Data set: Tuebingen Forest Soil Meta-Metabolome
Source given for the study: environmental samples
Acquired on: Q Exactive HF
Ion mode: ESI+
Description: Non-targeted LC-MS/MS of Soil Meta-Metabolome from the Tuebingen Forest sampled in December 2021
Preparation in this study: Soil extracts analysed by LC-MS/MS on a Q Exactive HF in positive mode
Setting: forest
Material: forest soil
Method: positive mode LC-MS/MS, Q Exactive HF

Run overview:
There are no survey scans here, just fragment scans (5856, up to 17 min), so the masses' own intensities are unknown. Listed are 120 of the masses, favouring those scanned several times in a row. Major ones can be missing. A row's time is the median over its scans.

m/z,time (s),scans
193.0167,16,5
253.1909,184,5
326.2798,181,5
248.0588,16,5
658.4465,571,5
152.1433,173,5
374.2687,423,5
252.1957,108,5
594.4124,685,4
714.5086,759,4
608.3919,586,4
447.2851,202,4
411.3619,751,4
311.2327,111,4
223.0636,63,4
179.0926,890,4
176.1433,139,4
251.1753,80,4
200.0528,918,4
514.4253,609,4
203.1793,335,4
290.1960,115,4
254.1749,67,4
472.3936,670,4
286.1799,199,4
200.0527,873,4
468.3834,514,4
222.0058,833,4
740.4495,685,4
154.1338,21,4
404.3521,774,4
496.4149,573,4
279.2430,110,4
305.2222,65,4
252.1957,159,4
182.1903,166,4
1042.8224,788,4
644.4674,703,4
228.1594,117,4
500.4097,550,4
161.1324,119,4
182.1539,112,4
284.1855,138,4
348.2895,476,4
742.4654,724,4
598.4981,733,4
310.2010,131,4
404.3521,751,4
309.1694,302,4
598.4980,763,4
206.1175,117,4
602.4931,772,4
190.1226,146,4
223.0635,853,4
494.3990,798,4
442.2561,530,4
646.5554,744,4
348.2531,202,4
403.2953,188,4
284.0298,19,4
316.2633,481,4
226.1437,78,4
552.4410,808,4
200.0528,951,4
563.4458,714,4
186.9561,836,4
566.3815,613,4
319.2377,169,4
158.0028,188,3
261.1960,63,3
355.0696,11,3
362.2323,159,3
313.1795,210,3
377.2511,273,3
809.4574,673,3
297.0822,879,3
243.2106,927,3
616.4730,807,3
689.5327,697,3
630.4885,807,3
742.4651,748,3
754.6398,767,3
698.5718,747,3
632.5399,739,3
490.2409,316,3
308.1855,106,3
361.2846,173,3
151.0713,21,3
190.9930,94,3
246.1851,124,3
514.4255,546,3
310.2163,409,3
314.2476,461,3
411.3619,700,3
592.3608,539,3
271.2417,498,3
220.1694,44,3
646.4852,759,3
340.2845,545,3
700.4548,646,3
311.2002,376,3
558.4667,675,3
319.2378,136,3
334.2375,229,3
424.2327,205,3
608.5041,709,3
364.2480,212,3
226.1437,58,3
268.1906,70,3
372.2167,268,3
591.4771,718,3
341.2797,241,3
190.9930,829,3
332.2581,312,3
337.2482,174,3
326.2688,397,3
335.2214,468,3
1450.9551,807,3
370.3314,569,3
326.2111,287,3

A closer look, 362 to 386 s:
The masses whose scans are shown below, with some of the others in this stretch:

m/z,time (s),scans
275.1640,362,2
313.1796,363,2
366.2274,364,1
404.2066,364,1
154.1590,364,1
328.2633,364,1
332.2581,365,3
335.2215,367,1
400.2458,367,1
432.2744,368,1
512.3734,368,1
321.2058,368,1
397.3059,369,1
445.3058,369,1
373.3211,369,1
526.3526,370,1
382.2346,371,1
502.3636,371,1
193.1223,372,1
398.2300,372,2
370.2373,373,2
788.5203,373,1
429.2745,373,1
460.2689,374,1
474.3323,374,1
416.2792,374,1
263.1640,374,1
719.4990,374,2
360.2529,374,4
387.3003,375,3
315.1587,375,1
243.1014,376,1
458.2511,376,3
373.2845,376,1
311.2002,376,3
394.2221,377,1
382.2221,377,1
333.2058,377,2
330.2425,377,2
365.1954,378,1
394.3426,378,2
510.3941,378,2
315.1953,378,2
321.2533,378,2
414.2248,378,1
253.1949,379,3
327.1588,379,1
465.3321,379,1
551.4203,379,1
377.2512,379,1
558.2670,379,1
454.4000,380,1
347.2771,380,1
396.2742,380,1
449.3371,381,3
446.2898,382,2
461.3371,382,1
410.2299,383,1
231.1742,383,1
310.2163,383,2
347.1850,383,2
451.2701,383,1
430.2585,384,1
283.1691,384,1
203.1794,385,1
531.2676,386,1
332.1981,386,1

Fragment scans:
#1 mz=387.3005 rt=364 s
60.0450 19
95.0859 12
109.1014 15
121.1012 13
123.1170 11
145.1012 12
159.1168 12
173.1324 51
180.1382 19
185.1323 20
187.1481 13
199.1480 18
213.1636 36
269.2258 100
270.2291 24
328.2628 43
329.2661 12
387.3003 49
Tentative composition C24H39N2O2+. This ion alone may not settle the call. Estimated probability 0.81.
Peaks:
  60.0450 = C2H6NO+
  95.0859 = C7H11+
  109.1014 = C8H13+
  180.1382 = C11H18NO+
  187.1481 = C14H19+
  199.1480 = C15H19+
  213.1636 = C16H21+
  269.2258 = C20H29+
  328.2628 = C22H34NO+ (loss of C2H5NO)
  387.3003 = C24H39N2O2+ (precursor)

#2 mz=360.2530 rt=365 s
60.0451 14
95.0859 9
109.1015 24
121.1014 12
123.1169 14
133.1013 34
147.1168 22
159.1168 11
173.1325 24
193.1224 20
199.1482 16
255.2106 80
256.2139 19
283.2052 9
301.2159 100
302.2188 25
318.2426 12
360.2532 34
Ion formula C22H34NO3+; adduct and structure open. Estimated probability 1.00.
Peaks:
  60.0451 = C2H6NO+
  95.0859 = C7H11+
  109.1015 = C8H13+
  193.1224 = C12H17O2+
  199.1482 = C15H19+
  255.2106 = C19H27+
  283.2052 = C20H27O+ (loss of C2H7NO2)
  301.2159 = C20H29O2+ (loss of C2H5NO)
  318.2426 = C20H32NO2+ (loss of C2H2O)
  360.2532 = C22H34NO3+ (precursor)

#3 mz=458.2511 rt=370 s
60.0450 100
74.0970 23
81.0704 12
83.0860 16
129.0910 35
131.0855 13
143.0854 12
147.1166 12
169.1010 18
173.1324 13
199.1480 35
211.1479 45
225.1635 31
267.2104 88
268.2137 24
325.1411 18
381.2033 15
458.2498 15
Tentative composition C24H37NNaO6+. This ion alone may not settle the call. Estimated probability 0.59.
Peaks:
  60.0450 = C2H6NO+
  74.0970 = C4H12N+
  81.0704 = C6H9+
  83.0860 = C6H11+
  129.0910 = C7H13O2+
  143.0854 = C11H11+
  169.1010 = C13H13+
  199.1480 = C15H19+
  211.1479 = C16H19+
  225.1635 = C17H21+
  267.2104 = C20H27+
  325.1411 = C18H22NaO4+
  381.2033 = C22H30NaO4+ (loss of C2H7NO2)
  458.2498 = C24H37NNaO6+ (precursor)

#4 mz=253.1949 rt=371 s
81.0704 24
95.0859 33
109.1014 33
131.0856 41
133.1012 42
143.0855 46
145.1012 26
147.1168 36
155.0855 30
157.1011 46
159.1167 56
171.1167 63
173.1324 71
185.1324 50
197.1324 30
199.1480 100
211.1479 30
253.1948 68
Ion formula C19H25+; adduct and structure open. Estimated probability 1.00.
Peaks:
  81.0704 = C6H9+
  95.0859 = C7H11+
  109.1014 = C8H13+
  143.0855 = C11H11+
  155.0855 = C12H11+ (loss of C7H14)
  197.1324 = C15H17+ (loss of C4H8)
  199.1480 = C15H19+ (loss of C4H6)
  211.1479 = C16H19+ (loss of C3H6)
  253.1948 = C19H25+ (precursor)

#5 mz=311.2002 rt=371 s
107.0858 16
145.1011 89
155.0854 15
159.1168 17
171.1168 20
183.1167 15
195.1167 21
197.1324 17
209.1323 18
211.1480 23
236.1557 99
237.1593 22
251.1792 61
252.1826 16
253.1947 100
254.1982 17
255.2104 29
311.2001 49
Ion formula C21H27O2+; adduct and structure open. Estimated probability 1.00.
Candidates, with the chance of each:
  Methyl 7,15-dihydroxydehydroabietate, COC(=O)C1(C)CCCC2(C)c3ccc(C(C)(C)O)cc3C(O)CC12 as [M+H-2H2O]+ (0.13)
  COC(=O)C1(C)CCCC2(C)C1=CC(O)c1cc(C(C)C)ccc12 as [M+H-H2O]+ (0.13)
  something else (0.74)
Peaks:
  107.0858 = C8H11+
  155.0854 = C12H11+
  183.1167 = C14H15+
  195.1167 = C15H15+
  197.1324 = C15H17+
  209.1323 = C16H17+
  211.1480 = C16H19+
  236.1557 = C18H20+•
  251.1792 = C19H23+ (loss of C2H4O2)
  253.1947 = C19H25+ (loss of C2H2O2)
  255.2104 = C19H27+ (loss of C2O2)
  311.2001 = C21H27O2+ (precursor)

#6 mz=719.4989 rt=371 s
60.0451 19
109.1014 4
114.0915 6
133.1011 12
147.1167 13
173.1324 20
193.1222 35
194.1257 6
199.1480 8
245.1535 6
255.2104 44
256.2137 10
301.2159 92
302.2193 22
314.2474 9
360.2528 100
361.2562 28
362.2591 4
The ion at 360.2528 would be the monomer if this is a proton-bound dimer. Fragments with one fitting formula: 114.0915 C6H12NO+.

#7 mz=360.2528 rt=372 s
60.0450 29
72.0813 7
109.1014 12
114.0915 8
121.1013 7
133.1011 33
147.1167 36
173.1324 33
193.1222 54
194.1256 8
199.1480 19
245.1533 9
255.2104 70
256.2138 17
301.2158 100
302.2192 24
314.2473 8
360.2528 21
Ion formula C22H34NO3+; adduct and structure open. Estimated probability 1.00.
Peaks:
  60.0450 = C2H6NO+
  72.0813 = C4H10N+
  109.1014 = C8H13+
  114.0915 = C6H12NO+
  193.1222 = C12H17O2+
  199.1480 = C15H19+
  245.1533 = C16H21O2+
  255.2104 = C19H27+
  301.2158 = C20H29O2+ (loss of C2H5NO)
  314.2473 = C21H32NO+ (loss of CH2O2)
  360.2528 = C22H34NO3+ (precursor)

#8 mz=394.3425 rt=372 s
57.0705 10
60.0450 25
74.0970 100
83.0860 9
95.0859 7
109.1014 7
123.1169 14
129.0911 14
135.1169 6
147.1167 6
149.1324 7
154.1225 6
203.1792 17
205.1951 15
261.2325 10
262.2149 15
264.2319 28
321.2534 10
Fragments with one fitting formula: 154.1225 C9H16NO+, 129.0911 C7H13O2+, 109.1014 C8H13+, 95.0859 C7H11+, 83.0860 C6H11+, 74.0970 C4H12N+.

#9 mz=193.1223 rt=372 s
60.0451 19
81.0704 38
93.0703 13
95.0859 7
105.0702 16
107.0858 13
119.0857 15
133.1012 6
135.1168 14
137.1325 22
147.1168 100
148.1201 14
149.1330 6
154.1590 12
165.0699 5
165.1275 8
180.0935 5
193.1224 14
Ion formula C12H17O2+; adduct and structure open. This scan alone may not settle the call. Estimated probability 0.98.
Peaks:
  81.0704 = C6H9+
  93.0703 = C7H9+
  95.0859 = C7H11+ (loss of C5H6O2)
  105.0702 = C8H9+ (loss of C4H8O2)
  107.0858 = C8H11+ (loss of C4H6O2)
  119.0857 = C9H11+ (loss of C3H6O2)
  137.1325 = C10H17+ (loss of C2O2)
  165.1275 = C11H17O+ (loss of CO)
  193.1224 = C12H17O2+ (precursor)

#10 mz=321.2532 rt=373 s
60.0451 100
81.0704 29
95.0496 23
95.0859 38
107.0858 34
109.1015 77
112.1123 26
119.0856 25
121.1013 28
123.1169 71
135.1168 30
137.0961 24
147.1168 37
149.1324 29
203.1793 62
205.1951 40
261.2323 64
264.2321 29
Tentative composition C19H33N2O2+. Estimated probability 0.65.
Peaks:
  60.0451 = C2H6NO+
  81.0704 = C6H9+
  95.0496 = C6H7O+
  95.0859 = C7H11+
  107.0858 = C8H11+
  109.1015 = C8H13+
  112.1123 = C7H14N+
  119.0856 = C9H11+
  137.0961 = C9H13O+
  203.1793 = C15H23+
  205.1951 = C15H25+
  261.2323 = C17H29N2+ (loss of C2H4O2)
  264.2321 = C17H30NO+ (loss of C2H3NO)

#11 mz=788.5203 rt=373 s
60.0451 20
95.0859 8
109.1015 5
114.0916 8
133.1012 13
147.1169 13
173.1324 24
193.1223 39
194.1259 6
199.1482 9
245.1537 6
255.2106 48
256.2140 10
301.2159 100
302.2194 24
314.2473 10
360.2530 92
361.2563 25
Fragments with one fitting formula: 114.0916 C6H12NO+, 95.0859 C7H11+.

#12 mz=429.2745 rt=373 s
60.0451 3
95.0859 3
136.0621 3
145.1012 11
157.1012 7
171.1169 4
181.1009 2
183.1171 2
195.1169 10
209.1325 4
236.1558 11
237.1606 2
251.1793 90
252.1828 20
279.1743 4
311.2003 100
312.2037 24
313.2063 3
Ion formula C25H37N2O4+; adduct and structure open. This ion alone may not settle the call. Estimated probability 0.91.
Peaks:
  195.1169 = C15H15+
  236.1558 = C18H20+•
  251.1793 = C19H23+
  279.1743 = C20H23O+
  311.2003 = C21H27O2+

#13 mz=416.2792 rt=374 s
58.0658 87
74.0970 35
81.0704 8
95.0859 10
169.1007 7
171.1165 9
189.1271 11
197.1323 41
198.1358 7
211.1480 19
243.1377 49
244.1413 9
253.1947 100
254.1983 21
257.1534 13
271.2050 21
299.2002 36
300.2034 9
Ion formula C25H38NO4+; adduct and structure open. Estimated probability 1.00. Class: Prenol lipids.
Peaks:
  81.0704 = C6H9+
  95.0859 = C7H11+
  169.1007 = C13H13+
  189.1271 = C13H17O+
  197.1323 = C15H17+
  211.1480 = C16H19+
  243.1377 = C16H19O2+
  253.1947 = C19H25+
  257.1534 = C17H21O2+
  271.2050 = C19H27O+
  299.2002 = C20H27O2+

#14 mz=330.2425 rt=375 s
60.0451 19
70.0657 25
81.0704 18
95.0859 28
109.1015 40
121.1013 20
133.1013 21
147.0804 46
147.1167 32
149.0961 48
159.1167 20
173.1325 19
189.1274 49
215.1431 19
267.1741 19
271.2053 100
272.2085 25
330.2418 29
Tentative composition C21H32NO2+. Estimated probability 0.65.
Peaks:
  60.0451 = C2H6NO+
  70.0657 = C4H8N+
  81.0704 = C6H9+
  95.0859 = C7H11+
  109.1015 = C8H13+
  147.0804 = C10H11O+
  149.0961 = C10H13O+
  189.1274 = C13H17O+
  215.1431 = C15H19O+
  267.1741 = C19H23O+
  271.2053 = C19H27O+ (loss of C2H5NO)
  330.2418 = C21H32NO2+ (precursor)

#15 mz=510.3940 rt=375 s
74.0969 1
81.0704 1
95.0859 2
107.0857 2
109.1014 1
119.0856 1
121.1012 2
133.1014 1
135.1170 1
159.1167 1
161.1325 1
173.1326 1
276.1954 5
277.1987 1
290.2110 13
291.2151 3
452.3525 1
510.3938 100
The ion is best explained as C33H52NO3+.
Peaks:
  74.0969 = C4H12N+
  81.0704 = C6H9+
  95.0859 = C7H11+
  107.0857 = C8H11+
  109.1014 = C8H13+
  119.0856 = C9H11+
  276.1954 = C17H26NO2+
  290.2110 = C18H28NO2+
  452.3525 = C30H46NO2+ (loss of C3H6O)
  510.3938 = C33H52NO3+ (precursor)

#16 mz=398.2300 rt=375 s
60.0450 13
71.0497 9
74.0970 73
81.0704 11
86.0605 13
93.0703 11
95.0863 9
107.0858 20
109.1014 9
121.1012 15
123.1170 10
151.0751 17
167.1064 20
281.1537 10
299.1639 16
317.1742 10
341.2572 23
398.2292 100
Tentative composition C22H33NNaO4+. This ion alone may not settle the call. Estimated probability 0.88.
Peaks:
  60.0450 = C2H6NO+
  71.0497 = C4H7O+
  74.0970 = C4H12N+
  81.0704 = C6H9+
  86.0605 = C4H8NO+
  93.0703 = C7H9+
  95.0863 = C7H11+
  107.0858 = C8H11+
  109.1014 = C8H13+
  151.0751 = C9H11O2+
  167.1064 = C10H15O2+
  281.1537 = C19H21O2+
  299.1639 = C19H23O3+
  317.1742 = C19H25O4+ (loss of C3H8NNa)
  398.2292 = C22H33NNaO4+ (precursor)

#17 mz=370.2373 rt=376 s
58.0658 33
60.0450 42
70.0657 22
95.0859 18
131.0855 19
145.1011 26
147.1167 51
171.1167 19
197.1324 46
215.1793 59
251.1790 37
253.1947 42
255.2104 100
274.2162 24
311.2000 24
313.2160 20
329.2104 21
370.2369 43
Tentative composition C23H32NO3+. Estimated probability 0.83.
Peaks:
  58.0658 = C3H8N+
  60.0450 = C2H6NO+
  70.0657 = C4H8N+
  95.0859 = C7H11+
  197.1324 = C15H17+
  215.1793 = C16H23+
  251.1790 = C19H23+
  253.1947 = C19H25+
  255.2104 = C19H27+
  274.2162 = C18H28NO+ (loss of C5H4O2)
  311.2000 = C21H27O2+ (loss of C2H5NO)
  313.2160 = C21H29O2+ (loss of C2H3NO)
  370.2369 = C23H32NO3+ (precursor)

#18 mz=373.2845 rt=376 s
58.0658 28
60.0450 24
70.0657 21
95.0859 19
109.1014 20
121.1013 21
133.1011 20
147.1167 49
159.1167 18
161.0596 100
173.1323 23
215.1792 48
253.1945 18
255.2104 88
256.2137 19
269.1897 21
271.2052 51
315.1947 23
Formula candidates: C23H37N2O2+ 0.62. Top candidate: [M+H]+ of C23H36N2O2. Assuming C23H37N2O2+: assigned product ions: 271.2052 C19H27O+, 269.1897 C19H25O+, 255.2104 C19H27+, 253.1945 C19H25+, 215.1792 C16H23+, 161.0596 C10H9O2+, 109.1014 C8H13+, 95.0859 C7H11+, 70.0657 C4H8N+, 60.0450 C2H6NO+, 58.0658 C3H8N+.

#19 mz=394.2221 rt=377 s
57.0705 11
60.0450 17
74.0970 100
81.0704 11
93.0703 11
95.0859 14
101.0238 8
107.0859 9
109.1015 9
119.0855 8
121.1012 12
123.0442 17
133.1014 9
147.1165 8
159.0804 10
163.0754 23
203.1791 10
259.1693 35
Ion formula C21H32NO6+; adduct and structure open. Estimated probability 1.00.
Peaks:
  57.0705 = C4H9+
  81.0704 = C6H9+
  93.0703 = C7H9+
  95.0859 = C7H11+
  101.0238 = C4H5O3+
  107.0859 = C8H11+
  109.1015 = C8H13+
  119.0855 = C9H11+
  123.0442 = C7H7O2+
  159.0804 = C11H11O+
  163.0754 = C10H11O2+
  203.1791 = C15H23+
  259.1693 = C17H23O2+

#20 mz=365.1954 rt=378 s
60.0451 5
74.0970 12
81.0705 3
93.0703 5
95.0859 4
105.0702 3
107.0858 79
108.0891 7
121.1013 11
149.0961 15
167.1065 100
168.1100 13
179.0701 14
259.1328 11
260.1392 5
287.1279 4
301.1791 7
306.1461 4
Ion C20H29O6+, likely [M+H]+ of C20H28O6; structure open. Estimated probability 0.90.
Peaks:
  93.0703 = C7H9+
  95.0859 = C7H11+
  107.0858 = C8H11+
  149.0961 = C10H13O+
  167.1065 = C10H15O2+
  179.0701 = C10H11O3+
  259.1328 = C16H19O3+
  301.1791 = C19H25O3+ (loss of CH2O2 + H2O)

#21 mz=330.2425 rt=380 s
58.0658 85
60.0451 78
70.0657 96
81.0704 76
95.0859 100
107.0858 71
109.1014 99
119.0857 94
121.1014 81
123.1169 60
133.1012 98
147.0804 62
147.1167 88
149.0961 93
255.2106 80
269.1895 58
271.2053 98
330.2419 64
Tentative composition C21H32NO2+. Estimated probability 0.65.
Peaks:
  58.0658 = C3H8N+
  60.0451 = C2H6NO+
  70.0657 = C4H8N+
  81.0704 = C6H9+
  95.0859 = C7H11+
  107.0858 = C8H11+
  109.1014 = C8H13+
  119.0857 = C9H11+
  147.0804 = C10H11O+
  149.0961 = C10H13O+
  255.2106 = C19H27+ (loss of C2H5NO2)
  269.1895 = C19H25O+ (loss of C2H7NO)
  271.2053 = C19H27O+ (loss of C2H5NO)
  330.2419 = C21H32NO2+ (precursor)

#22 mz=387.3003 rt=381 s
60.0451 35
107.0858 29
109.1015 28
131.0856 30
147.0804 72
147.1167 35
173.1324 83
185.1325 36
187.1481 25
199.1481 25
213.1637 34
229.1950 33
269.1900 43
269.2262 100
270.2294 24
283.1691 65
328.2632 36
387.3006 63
Ion formula C24H39N2O2+; adduct and structure open. This ion alone may not settle the call. Estimated probability 0.96.
Peaks:
  60.0451 = C2H6NO+
  107.0858 = C8H11+
  109.1015 = C8H13+
  147.0804 = C10H11O+
  187.1481 = C14H19+
  199.1481 = C15H19+
  213.1637 = C16H21+
  229.1950 = C17H25+
  269.1900 = C19H25O+
  269.2262 = C20H29+
  328.2632 = C22H34NO+ (loss of C2H5NO)
  387.3006 = C24H39N2O2+ (precursor)

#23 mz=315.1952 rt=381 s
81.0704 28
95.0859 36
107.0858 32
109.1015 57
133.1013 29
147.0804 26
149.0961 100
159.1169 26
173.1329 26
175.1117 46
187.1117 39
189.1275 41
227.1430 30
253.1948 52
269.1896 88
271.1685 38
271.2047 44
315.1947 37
Ion formula C20H27O3+; adduct and structure open. Estimated probability 0.99.
Peaks:
  81.0704 = C6H9+
  95.0859 = C7H11+
  107.0858 = C8H11+
  109.1015 = C8H13+
  147.0804 = C10H11O+
  149.0961 = C10H13O+
  175.1117 = C12H15O+
  187.1117 = C13H15O+
  189.1275 = C13H17O+
  227.1430 = C16H19O+ (loss of C4H8O2)
  253.1948 = C19H25+ (loss of CH2O3)
  269.1896 = C19H25O+ (loss of CH2O2)
  315.1947 = C20H27O3+ (precursor)

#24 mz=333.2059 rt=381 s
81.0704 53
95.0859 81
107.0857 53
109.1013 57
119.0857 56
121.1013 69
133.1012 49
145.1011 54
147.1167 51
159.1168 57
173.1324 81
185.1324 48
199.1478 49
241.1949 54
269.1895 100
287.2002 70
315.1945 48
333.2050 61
Ion formula C20H29O4+; adduct and structure open. Estimated probability 1.00.
Peaks:
  81.0704 = C6H9+
  95.0859 = C7H11+
  107.0857 = C8H11+
  109.1013 = C8H13+
  119.0857 = C9H11+
  199.1478 = C15H19+
  241.1949 = C18H25+ (loss of C2H4O4)
  269.1895 = C19H25O+ (loss of CH2O2 + H2O)
  287.2002 = C19H27O2+ (loss of CH2O2)
  333.2050 = C20H29O4+ (precursor)

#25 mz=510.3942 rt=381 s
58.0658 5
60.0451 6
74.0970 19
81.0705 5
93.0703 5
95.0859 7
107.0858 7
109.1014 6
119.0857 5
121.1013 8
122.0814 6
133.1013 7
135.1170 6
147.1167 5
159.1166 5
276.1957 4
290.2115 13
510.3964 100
Fragments with one fitting formula: 122.0814 C4H12NO3+, 119.0857 C9H11+, 109.1014 C8H13+, 107.0858 C8H11+, 95.0859 C7H11+, 93.0703 C7H9+.

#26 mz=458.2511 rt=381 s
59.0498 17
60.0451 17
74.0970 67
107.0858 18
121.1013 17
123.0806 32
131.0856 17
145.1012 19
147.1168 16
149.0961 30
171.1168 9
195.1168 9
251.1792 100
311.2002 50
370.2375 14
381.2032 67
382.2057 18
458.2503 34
Fragments with one fitting formula: 149.0961 C10H13O+, 123.0806 C8H11O+, 107.0858 C8H11+.

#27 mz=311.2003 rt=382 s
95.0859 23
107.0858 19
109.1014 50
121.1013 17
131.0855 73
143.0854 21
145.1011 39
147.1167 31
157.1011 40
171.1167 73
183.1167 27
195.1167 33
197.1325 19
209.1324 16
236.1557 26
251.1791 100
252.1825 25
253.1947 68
Ion formula C21H27O2+; adduct and structure open. Estimated probability 1.00. Class: Prenol lipids.
Peaks:
  95.0859 = C7H11+
  107.0858 = C8H11+
  109.1014 = C8H13+
  143.0854 = C11H11+
  183.1167 = C14H15+
  195.1167 = C15H15+
  197.1325 = C15H17+
  209.1324 = C16H17+
  236.1557 = C18H20+•
  251.1791 = C19H23+ (loss of C2H4O2)
  253.1947 = C19H25+ (loss of C2H2O2)

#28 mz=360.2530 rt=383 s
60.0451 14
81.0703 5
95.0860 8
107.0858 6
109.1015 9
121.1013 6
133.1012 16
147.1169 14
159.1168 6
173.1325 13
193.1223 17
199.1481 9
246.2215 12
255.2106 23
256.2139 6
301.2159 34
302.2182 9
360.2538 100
Ion C22H34NO3+, likely [M+H]+ of C22H33NO3; structure open. Estimated probability 0.97. Class: Prenol lipids.
Peaks:
  60.0451 = C2H6NO+
  81.0703 = C6H9+
  95.0860 = C7H11+
  107.0858 = C8H11+
  109.1015 = C8H13+
  193.1223 = C12H17O2+
  199.1481 = C15H19+
  246.2215 = C17H28N+
  255.2106 = C19H27+
  301.2159 = C20H29O2+ (loss of C2H5NO)
  360.2538 = C22H34NO3+ (precursor)

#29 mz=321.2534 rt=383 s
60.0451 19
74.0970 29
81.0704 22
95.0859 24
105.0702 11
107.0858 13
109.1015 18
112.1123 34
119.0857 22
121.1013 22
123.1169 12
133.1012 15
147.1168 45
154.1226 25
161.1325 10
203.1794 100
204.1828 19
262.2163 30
Ion C19H33N2O2+, likely [M+H]+ of C19H32N2O2; structure open. Estimated probability 0.76.
Peaks:
  60.0451 = C2H6NO+
  74.0970 = C4H12N+
  81.0704 = C6H9+
  95.0859 = C7H11+
  105.0702 = C8H9+
  107.0858 = C8H11+
  109.1015 = C8H13+
  112.1123 = C7H14N+
  119.0857 = C9H11+
  154.1226 = C9H16NO+
  203.1794 = C15H23+
  262.2163 = C17H28NO+ (loss of C2H5NO)

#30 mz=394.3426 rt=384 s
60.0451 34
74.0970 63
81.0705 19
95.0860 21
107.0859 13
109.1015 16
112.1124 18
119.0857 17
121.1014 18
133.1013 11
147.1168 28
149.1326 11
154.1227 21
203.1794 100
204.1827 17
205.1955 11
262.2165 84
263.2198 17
Fragments with one fitting formula: 154.1227 C9H16NO+, 119.0857 C9H11+, 112.1124 C7H14N+, 109.1015 C8H13+, 107.0859 C8H11+, 95.0860 C7H11+.

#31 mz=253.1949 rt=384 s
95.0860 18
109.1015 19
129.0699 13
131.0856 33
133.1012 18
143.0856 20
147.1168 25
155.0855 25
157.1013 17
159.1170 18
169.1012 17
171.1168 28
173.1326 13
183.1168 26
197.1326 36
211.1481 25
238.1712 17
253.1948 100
Ion formula C19H25+; adduct and structure open. Estimated probability 1.00.
Peaks:
  95.0860 = C7H11+
  109.1015 = C8H13+
  129.0699 = C10H9+
  143.0856 = C11H11+
  155.0855 = C12H11+ (loss of C7H14)
  169.1012 = C13H13+ (loss of C6H12)
  183.1168 = C14H15+ (loss of C5H10)
  197.1326 = C15H17+ (loss of C4H8)
  211.1481 = C16H19+ (loss of C3H6)
  238.1712 = C18H22+•
  253.1948 = C19H25+ (precursor)

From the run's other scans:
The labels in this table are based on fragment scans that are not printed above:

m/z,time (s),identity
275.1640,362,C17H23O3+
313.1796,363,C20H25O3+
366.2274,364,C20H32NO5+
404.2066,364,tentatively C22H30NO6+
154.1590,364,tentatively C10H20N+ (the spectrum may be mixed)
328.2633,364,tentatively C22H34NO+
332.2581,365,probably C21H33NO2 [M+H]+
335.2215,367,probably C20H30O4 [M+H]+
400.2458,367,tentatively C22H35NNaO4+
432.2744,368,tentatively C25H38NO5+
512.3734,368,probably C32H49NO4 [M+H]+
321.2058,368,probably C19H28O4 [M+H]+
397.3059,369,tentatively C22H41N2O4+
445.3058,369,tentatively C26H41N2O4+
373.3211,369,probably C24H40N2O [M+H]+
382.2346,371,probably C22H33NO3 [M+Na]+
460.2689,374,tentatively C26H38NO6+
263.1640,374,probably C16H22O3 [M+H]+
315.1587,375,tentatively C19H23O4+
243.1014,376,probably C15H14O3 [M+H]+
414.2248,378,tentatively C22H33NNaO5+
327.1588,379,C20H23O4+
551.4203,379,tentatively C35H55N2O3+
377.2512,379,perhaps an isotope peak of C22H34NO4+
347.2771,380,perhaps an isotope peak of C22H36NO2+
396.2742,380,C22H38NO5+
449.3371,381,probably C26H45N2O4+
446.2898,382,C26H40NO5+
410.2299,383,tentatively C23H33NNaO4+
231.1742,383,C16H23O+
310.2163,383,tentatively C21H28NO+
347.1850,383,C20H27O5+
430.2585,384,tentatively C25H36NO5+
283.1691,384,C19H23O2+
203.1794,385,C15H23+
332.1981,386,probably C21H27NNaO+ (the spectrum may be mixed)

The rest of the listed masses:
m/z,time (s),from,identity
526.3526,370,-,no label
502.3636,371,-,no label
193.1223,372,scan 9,probably C12H17O2+
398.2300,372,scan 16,tentatively C22H33NNaO4+
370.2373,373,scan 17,tentatively C23H32NO3+
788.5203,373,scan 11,no label
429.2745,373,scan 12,probably C25H37N2O4+
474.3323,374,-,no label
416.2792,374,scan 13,C25H38NO4+
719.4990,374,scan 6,no label
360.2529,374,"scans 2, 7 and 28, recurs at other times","probably C22H33NO3 [M+H]+ (perhaps background, or a peak's tail)"
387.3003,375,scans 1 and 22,tentatively C24H39N2O2+
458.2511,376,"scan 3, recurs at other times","tentatively C24H37NNaO6+ (perhaps background, or a peak's tail)"
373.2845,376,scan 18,no label
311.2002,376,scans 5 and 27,C21H27O2+
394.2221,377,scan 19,C21H32NO6+
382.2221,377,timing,probably [M+NH4]+ of the molecule that gives 365.1954 (C20H28O6)
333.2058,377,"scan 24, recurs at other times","C20H29O4+ (perhaps background, or a peak's tail)"
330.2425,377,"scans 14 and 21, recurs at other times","tentatively C21H32NO2+ (perhaps background, or a peak's tail)"
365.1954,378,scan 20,probably C20H28O6 [M+H]+
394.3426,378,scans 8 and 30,no label
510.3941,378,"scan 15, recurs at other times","C33H52NO3+ (perhaps background, or a peak's tail)"
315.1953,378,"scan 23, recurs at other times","C20H27O3+ (perhaps background, or a peak's tail)"
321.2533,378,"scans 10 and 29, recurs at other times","probably C19H32N2O2 [M+H]+ (perhaps background, or a peak's tail)"
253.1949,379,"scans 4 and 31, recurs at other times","C19H25+ (perhaps background, or a peak's tail)"
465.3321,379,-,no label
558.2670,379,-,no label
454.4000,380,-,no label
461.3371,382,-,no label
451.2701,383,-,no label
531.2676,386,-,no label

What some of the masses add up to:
- At 378 s, 2 masses probably come from one molecule, C20H28O6: 365.1954 [M+H]+ and 382.2221 [M+NH4]+.